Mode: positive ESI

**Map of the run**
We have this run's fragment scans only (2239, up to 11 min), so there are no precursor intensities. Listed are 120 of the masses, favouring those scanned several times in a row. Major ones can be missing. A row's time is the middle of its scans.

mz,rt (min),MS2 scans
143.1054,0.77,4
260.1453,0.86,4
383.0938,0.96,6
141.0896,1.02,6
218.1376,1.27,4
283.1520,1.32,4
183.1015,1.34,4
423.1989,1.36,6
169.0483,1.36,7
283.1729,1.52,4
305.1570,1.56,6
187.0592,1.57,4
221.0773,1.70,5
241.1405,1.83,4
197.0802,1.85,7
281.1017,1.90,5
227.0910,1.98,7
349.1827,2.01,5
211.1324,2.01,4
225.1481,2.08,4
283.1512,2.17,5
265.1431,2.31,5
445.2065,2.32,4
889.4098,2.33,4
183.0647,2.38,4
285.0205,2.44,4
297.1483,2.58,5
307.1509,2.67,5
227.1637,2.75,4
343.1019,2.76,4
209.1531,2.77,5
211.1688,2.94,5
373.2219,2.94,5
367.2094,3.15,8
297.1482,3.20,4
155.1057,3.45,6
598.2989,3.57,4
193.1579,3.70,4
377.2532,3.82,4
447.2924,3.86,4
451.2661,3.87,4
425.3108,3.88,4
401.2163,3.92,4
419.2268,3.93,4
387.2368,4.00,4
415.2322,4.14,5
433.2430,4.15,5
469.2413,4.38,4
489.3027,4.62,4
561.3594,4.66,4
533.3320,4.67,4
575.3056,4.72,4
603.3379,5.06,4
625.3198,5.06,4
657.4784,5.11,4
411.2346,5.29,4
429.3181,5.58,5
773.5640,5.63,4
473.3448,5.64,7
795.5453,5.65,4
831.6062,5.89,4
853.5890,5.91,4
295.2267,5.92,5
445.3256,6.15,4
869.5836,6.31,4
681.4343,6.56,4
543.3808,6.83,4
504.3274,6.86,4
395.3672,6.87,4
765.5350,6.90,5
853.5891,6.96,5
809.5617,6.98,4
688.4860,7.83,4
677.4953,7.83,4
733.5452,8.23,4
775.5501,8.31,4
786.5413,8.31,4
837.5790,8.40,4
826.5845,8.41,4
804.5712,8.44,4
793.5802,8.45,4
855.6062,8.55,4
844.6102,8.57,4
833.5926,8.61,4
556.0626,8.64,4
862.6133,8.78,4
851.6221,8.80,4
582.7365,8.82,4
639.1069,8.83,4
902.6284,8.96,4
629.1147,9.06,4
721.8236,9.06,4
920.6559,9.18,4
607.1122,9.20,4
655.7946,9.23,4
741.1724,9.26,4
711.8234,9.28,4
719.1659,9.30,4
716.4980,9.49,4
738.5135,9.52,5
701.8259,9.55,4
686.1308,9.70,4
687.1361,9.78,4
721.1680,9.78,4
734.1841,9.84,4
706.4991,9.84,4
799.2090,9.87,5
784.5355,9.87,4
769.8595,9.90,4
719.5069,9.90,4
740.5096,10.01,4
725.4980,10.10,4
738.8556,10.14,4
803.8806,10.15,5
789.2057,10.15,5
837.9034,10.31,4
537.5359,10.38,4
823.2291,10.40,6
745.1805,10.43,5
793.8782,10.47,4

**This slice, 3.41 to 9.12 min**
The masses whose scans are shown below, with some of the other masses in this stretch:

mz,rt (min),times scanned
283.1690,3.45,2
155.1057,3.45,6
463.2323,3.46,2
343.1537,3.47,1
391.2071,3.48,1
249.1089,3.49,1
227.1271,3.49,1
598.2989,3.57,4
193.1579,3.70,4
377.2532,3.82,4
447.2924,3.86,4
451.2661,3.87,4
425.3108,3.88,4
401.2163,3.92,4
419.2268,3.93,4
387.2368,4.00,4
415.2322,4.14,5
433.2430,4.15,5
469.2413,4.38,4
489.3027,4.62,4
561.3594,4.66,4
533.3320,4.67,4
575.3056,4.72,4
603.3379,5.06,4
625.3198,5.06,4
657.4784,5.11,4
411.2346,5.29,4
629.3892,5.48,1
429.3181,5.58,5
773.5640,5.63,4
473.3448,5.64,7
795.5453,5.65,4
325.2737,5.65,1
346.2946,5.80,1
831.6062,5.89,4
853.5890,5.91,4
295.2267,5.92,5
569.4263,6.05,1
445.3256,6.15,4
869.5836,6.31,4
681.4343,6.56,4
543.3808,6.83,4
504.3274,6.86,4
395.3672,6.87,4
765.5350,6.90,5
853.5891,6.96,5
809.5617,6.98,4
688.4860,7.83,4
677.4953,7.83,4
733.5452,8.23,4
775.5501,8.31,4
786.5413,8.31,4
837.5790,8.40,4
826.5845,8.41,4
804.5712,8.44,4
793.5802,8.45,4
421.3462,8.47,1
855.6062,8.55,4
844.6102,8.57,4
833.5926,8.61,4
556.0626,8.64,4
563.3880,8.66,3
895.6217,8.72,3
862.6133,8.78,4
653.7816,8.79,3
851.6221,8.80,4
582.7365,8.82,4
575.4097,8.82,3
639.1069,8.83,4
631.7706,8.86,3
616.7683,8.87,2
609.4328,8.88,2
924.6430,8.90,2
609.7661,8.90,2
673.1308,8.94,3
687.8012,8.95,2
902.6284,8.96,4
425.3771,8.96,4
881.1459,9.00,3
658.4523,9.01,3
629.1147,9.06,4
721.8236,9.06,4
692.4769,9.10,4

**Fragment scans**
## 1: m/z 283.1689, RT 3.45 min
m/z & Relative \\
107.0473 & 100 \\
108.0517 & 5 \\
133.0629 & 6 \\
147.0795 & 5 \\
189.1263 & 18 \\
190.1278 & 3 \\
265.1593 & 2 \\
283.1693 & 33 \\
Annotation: Ion formula C19H23O2+; adduct and structure open. A better scan would help confirm this. Some main peaks are unassigned, so the spectrum may be mixed.

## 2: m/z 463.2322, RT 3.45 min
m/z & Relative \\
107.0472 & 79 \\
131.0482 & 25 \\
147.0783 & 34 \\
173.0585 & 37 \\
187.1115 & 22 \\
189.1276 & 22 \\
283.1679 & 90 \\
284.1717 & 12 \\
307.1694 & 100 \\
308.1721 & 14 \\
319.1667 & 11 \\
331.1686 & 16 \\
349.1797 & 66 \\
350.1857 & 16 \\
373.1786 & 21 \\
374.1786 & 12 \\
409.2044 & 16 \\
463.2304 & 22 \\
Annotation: Ion formula C25H35O8+; adduct and structure open. A better scan would help confirm this.

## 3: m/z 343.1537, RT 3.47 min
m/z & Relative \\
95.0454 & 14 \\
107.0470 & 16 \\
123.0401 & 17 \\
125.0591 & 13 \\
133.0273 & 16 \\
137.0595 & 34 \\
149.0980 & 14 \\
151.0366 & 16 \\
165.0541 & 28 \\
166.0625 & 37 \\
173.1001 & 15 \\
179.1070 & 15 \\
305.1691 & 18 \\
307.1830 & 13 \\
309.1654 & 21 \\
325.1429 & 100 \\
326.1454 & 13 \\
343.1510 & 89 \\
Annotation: Likely formula C20H22O5 ([M+H]+, ion C20H23O5+).

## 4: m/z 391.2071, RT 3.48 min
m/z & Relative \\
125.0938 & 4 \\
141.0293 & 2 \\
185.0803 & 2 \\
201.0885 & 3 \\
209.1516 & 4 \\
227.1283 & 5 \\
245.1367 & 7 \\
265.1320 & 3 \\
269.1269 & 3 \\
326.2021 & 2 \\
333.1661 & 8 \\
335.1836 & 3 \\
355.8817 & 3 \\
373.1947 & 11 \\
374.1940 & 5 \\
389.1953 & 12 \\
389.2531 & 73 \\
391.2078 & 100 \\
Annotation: Ion formula probably C20H32NaO6+. A better scan would help confirm this.

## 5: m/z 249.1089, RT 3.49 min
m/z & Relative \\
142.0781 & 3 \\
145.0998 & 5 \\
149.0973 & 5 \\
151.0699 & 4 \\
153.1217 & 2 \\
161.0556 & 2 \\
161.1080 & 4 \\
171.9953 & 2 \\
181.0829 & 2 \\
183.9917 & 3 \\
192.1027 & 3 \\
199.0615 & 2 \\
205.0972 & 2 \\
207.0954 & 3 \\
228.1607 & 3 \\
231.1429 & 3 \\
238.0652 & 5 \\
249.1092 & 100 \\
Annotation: Ion formula probably C12H18NaO4+. A better scan would help confirm this.

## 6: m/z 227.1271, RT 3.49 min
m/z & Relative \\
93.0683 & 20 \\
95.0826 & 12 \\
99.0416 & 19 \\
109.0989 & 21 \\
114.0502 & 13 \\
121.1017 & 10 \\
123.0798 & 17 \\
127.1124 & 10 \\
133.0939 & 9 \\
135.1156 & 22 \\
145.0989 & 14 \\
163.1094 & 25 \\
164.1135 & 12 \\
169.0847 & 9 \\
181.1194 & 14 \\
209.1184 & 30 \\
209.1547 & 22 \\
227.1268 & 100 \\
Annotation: Ion formula C12H19O4+; adduct and structure open. A better scan would help confirm this.

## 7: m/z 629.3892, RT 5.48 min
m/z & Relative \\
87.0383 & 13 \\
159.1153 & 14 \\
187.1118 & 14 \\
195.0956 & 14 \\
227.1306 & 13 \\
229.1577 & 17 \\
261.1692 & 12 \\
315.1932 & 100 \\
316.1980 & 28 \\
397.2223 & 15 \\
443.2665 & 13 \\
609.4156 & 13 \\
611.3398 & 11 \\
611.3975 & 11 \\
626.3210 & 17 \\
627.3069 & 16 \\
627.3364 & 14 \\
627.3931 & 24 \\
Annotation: Small ions: 159.1153 C12H15+. No confident formula. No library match.

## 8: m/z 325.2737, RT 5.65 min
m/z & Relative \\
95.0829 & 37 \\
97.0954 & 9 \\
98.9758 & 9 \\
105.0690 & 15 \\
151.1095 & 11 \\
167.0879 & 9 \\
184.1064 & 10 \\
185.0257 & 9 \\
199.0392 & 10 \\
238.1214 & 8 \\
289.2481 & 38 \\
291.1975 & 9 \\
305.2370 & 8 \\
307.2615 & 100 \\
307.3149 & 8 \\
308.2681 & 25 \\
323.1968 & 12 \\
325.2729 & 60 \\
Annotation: Ion formula C20H37O3+; adduct and structure open. Confidence 0.98.
Annotated peaks: m/z 105.0690 C8H9+; m/z 307.2615 C20H35O2+ (loss of H2O); m/z 325.2729 precursor

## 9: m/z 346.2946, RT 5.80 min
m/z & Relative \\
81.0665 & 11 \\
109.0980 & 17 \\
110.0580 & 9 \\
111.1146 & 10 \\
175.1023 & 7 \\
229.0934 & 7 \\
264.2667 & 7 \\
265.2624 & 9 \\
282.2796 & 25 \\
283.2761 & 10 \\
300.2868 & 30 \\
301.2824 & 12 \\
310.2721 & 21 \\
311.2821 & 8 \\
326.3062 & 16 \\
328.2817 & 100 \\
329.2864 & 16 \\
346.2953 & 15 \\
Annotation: Ion formula C19H40NO4+; adduct and structure open. Confidence 0.98.
Annotated peaks: m/z 264.2667 C18H34N+; m/z 300.2868 C18H38NO2+ (loss of CH2O2); m/z 310.2721 C19H36NO2+ (loss of 2 H2O); m/z 328.2817 C19H38NO3+ (loss of H2O); m/z 346.2953 precursor

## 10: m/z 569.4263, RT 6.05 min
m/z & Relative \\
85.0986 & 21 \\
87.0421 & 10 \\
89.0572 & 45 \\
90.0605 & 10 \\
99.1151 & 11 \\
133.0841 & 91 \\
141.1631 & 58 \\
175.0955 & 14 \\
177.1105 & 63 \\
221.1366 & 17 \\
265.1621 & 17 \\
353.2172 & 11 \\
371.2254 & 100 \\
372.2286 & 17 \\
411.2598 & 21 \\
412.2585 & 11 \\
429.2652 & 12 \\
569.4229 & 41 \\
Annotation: Ion formula probably C29H61O10+. Another ion of the same compound would help confirm this. Confidence 0.90.
Annotated peaks: m/z 141.1631 C10H21+; m/z 175.0955 C8H15O4+; m/z 177.1105 C8H17O4+; m/z 221.1366 C10H21O5+; m/z 265.1621 C12H25O6+; m/z 371.2254 C16H35O9+; m/z 429.2652 C19H41O10+; m/z 569.4229 precursor

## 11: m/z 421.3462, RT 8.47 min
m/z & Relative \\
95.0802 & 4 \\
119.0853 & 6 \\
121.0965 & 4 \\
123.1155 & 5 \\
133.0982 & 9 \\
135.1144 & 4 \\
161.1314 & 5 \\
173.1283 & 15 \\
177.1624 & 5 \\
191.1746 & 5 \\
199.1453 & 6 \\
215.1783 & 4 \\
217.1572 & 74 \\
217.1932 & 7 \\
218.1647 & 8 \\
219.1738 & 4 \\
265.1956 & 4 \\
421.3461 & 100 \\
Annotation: Ion formula C30H45O+; adduct and structure open. Confidence 0.98.
Annotated peaks: m/z 119.0853 C9H11+; m/z 123.1155 C9H15+; m/z 161.1314 C12H17+; m/z 177.1624 C13H21+; m/z 215.1783 C16H23+; m/z 217.1572 C15H21O+; m/z 217.1932 C16H25+; m/z 218.1647 C15H22O+•; m/z 219.1738 C15H23O+; m/z 421.3461 precursor

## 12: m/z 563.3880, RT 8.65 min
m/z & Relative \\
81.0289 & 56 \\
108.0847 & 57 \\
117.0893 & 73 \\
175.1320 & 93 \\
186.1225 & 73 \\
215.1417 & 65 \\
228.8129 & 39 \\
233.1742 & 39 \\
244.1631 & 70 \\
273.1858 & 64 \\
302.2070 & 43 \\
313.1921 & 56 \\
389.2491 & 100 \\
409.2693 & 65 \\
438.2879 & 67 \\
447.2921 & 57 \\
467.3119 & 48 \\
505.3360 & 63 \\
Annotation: No confident formula. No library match.

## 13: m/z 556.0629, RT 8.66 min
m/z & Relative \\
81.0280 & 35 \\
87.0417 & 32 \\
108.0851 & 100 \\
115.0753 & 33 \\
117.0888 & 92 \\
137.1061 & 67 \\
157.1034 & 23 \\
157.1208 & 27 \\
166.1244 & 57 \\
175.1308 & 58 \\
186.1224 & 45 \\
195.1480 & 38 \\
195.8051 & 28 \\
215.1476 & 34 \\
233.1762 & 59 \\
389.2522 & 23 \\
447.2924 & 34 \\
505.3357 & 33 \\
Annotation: Small ions: 137.1061 C8H13N2+, 115.0753 C6H11O2+. No confident formula. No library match.

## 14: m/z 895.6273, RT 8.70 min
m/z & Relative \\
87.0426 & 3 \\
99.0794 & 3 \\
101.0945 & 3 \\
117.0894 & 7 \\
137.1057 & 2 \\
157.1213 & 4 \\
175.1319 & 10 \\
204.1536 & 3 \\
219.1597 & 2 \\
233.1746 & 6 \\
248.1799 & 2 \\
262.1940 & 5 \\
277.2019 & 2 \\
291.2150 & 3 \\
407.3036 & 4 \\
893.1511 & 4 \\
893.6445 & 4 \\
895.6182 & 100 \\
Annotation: Small ions: 157.1213 C9H17O2+. No confident formula. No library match.

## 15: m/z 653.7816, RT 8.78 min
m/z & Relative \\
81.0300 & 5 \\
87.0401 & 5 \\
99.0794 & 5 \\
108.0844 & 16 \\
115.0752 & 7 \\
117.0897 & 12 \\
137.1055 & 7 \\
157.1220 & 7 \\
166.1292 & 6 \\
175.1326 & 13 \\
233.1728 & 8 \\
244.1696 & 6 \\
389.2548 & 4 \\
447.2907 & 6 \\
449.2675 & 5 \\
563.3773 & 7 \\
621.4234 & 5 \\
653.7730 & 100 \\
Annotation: Small ions: 157.1220 C9H17O2+, 115.0752 C6H11O2+. No confident formula. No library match.

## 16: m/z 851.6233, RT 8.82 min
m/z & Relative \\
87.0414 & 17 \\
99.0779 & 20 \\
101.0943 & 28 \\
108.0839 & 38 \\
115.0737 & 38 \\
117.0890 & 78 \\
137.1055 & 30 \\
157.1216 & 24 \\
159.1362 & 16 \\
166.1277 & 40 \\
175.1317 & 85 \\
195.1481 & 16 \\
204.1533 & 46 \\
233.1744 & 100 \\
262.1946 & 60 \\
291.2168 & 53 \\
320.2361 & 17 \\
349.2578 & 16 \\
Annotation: Small ions: 157.1216 C9H17O2+. No confident formula. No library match.

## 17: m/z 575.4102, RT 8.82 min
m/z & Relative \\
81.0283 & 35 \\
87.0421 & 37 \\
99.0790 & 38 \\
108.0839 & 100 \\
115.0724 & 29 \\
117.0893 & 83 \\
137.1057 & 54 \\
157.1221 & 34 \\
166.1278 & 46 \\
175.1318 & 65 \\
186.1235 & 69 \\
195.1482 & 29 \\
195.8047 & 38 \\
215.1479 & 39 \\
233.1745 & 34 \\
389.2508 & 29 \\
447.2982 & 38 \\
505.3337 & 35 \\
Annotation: Small ions: 157.1221 C9H17O2+. No confident formula. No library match.

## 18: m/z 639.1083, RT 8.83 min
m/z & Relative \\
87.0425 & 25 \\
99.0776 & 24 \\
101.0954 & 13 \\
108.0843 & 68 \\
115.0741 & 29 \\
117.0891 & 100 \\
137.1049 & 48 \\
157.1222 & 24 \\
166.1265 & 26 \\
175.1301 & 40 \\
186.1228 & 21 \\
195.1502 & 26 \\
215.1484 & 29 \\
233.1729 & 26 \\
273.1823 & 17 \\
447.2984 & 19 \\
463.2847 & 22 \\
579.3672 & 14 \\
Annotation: Small ions: 101.0954 C6H13O+. No confident formula. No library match.

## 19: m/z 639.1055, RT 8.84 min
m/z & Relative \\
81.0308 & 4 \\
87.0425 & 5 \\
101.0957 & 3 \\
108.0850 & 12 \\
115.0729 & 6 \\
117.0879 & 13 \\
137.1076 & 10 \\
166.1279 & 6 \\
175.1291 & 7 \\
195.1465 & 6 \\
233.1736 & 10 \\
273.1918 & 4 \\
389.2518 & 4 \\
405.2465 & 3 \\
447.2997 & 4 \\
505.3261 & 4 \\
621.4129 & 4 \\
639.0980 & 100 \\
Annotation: Small ions: 101.0957 C6H13O+. No confident formula. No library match.

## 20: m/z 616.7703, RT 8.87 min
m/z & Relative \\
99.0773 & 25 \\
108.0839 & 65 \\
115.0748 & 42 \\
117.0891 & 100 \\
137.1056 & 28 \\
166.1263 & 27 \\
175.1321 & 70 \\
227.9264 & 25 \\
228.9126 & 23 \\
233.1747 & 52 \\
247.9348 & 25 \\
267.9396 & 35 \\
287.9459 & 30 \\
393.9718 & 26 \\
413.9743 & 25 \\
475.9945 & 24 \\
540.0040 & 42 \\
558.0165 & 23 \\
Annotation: Small ions: 115.0748 C6H11O2+. No confident formula. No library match.

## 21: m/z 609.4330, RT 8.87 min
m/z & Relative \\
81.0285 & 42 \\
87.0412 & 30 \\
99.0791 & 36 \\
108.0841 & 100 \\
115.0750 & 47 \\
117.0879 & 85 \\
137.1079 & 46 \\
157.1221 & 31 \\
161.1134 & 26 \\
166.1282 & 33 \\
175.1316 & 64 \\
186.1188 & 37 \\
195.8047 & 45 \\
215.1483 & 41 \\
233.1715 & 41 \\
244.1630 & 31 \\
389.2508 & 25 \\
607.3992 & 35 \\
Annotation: Small ions: 157.1221 C9H17O2+, 115.0750 C6H11O2+. No confident formula. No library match.

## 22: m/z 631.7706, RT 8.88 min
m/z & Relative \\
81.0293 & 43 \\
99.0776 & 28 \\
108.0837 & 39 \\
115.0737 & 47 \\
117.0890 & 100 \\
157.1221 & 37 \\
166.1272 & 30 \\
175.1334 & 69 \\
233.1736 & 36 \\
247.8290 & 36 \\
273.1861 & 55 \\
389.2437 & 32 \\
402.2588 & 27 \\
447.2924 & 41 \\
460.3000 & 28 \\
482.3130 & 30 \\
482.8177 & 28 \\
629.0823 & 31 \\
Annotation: Small ions: 157.1221 C9H17O2+. No confident formula. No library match.

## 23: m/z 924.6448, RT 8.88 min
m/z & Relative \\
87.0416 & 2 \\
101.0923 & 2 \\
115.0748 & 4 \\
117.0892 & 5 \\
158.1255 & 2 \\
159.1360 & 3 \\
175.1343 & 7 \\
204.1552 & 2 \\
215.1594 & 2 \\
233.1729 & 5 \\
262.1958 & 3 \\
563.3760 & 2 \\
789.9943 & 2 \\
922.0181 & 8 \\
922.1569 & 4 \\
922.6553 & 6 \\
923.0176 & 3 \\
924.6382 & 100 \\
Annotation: Small ions: 115.0748 C6H11O2+. No confident formula. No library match.

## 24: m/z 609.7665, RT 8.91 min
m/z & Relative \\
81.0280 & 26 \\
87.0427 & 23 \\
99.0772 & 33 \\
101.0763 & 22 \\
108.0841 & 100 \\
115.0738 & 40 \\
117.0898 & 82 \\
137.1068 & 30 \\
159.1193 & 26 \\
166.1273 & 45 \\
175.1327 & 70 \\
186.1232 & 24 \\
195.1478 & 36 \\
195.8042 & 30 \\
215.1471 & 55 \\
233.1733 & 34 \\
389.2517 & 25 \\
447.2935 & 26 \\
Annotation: Small ions: 137.1068 C8H13N2+. No confident formula. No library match.

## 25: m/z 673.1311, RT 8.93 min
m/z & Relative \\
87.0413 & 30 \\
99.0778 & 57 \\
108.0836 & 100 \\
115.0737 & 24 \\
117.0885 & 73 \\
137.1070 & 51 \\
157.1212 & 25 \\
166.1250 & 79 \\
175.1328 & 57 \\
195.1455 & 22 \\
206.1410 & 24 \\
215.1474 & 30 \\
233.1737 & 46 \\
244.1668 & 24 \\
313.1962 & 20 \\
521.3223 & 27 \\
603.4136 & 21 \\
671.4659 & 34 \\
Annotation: Small ions: 157.1212 C9H17O2+, 137.1070 C8H13N2+. No confident formula. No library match.

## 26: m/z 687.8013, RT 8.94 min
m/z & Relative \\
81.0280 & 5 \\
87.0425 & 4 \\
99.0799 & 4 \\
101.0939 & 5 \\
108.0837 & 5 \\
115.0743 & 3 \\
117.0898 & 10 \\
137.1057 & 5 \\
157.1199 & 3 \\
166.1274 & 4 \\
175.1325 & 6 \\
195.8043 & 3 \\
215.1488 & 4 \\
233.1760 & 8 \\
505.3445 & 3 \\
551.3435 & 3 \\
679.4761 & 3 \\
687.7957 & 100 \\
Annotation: Small ions: 99.0799 C6H11O+. No confident formula. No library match.

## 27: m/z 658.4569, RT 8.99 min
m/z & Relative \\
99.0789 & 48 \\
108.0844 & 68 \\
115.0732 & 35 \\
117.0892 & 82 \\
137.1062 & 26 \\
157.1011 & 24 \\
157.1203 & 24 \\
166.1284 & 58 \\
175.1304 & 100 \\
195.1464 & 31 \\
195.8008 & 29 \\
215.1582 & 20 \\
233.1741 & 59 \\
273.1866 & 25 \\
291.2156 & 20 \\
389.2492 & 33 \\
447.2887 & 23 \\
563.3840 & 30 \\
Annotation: Small ions: 137.1062 C8H13N2+. No confident formula. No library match.

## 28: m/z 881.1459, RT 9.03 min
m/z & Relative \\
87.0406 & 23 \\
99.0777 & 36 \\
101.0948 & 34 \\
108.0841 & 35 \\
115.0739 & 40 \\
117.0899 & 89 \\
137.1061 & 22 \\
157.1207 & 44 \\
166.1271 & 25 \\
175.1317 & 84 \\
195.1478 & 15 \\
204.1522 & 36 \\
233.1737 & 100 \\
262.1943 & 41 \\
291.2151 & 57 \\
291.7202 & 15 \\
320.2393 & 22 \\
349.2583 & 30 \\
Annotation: Small ions: 137.1061 C8H13N2+. No confident formula. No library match.

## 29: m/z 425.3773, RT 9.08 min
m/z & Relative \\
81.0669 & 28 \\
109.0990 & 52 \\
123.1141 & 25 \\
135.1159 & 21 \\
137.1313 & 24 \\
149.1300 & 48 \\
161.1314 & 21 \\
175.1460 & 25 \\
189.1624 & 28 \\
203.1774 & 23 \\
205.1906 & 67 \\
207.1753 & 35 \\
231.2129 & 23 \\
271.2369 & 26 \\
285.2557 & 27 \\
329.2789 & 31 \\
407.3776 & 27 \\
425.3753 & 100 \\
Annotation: Ion formula C30H49O+; adduct and structure open. Some main peaks are unassigned, so the spectrum may be mixed.

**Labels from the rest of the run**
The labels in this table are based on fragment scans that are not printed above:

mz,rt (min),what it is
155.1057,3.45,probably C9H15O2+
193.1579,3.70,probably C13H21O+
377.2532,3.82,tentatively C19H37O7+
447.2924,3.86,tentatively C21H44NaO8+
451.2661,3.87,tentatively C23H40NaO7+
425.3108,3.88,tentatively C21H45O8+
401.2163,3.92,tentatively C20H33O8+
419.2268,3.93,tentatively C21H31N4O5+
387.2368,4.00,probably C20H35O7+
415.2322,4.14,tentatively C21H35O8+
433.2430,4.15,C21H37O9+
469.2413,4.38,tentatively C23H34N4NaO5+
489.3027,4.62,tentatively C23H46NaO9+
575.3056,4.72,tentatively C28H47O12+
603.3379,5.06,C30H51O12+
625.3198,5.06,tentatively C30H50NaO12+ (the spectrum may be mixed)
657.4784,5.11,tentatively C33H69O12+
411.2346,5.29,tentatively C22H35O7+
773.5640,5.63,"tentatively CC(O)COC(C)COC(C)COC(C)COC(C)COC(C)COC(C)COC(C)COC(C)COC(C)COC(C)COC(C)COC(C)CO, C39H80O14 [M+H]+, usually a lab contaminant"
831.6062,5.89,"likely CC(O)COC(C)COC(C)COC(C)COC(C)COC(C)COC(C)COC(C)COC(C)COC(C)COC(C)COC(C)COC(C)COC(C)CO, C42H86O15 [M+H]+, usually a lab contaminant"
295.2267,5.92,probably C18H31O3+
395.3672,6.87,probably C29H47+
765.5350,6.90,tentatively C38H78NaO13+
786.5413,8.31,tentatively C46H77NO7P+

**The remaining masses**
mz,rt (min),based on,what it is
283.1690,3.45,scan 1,probably C19H23O2+ (the spectrum may be mixed)
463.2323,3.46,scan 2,probably C25H35O8+
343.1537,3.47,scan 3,probably C20H22O5 [M+H]+
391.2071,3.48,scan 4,tentatively C20H32NaO6+
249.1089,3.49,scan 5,tentatively C12H18NaO4+
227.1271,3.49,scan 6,probably C12H19O4+
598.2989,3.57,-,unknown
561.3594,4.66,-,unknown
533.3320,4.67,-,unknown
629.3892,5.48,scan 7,unknown
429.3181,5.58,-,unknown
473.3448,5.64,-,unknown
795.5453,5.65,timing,"probably [M+Na]+ of the molecule that gives 773.5640 (C39H80O14), usually a lab contaminant"
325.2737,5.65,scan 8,C20H37O3+
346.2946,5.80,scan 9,C19H40NO4+
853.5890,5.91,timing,"probably [M+Na]+ of the molecule that gives 831.6062 (C42H86O15), usually a lab contaminant"
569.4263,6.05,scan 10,tentatively C29H61O10+
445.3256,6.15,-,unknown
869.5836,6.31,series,"probably an ethoxylated polymer, in a series with steps of C2H4O"
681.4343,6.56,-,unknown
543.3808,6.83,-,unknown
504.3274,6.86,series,"probably an ethoxylated polymer, in a series with steps of C2H4O"
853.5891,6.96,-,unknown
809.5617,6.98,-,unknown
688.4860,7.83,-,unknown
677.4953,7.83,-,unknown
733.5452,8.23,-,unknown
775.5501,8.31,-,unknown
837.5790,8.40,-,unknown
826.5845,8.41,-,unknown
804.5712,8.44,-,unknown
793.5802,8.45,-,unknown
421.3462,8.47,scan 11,C30H45O+
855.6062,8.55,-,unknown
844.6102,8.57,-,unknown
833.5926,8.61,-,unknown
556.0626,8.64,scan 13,unknown
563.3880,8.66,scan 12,unknown
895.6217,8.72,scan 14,unknown
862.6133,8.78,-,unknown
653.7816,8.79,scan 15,unknown
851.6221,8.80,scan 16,unknown
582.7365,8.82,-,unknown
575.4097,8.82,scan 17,unknown
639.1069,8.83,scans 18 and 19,unknown
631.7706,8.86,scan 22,unknown
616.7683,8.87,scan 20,unknown
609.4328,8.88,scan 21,unknown
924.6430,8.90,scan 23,unknown
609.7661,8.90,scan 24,unknown
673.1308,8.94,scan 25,unknown
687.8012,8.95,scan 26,unknown
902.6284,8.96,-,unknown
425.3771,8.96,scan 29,probably C30H49O+ (the spectrum may be mixed)
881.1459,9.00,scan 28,unknown
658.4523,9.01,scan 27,unknown
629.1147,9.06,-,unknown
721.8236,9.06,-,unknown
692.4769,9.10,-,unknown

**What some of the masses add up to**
- At 5.63 min, 2 masses probably come from one molecule, tentatively CC(O)COC(C)COC(C)COC(C)COC(C)COC(C)COC(C)COC(C)COC(C)COC(C)COC(C)COC(C)COC(C)CO (C39H80O14), usually a lab contaminant: 773.5640 [M+H]+ and 795.5453 [M+Na]+.
- At 5.89 min, 2 masses probably come from one molecule, likely CC(O)COC(C)COC(C)COC(C)COC(C)COC(C)COC(C)COC(C)COC(C)COC(C)COC(C)COC(C)COC(C)COC(C)CO (C42H86O15), usually a lab contaminant: 831.6062 [M+H]+ and 853.5890 [M+Na]+.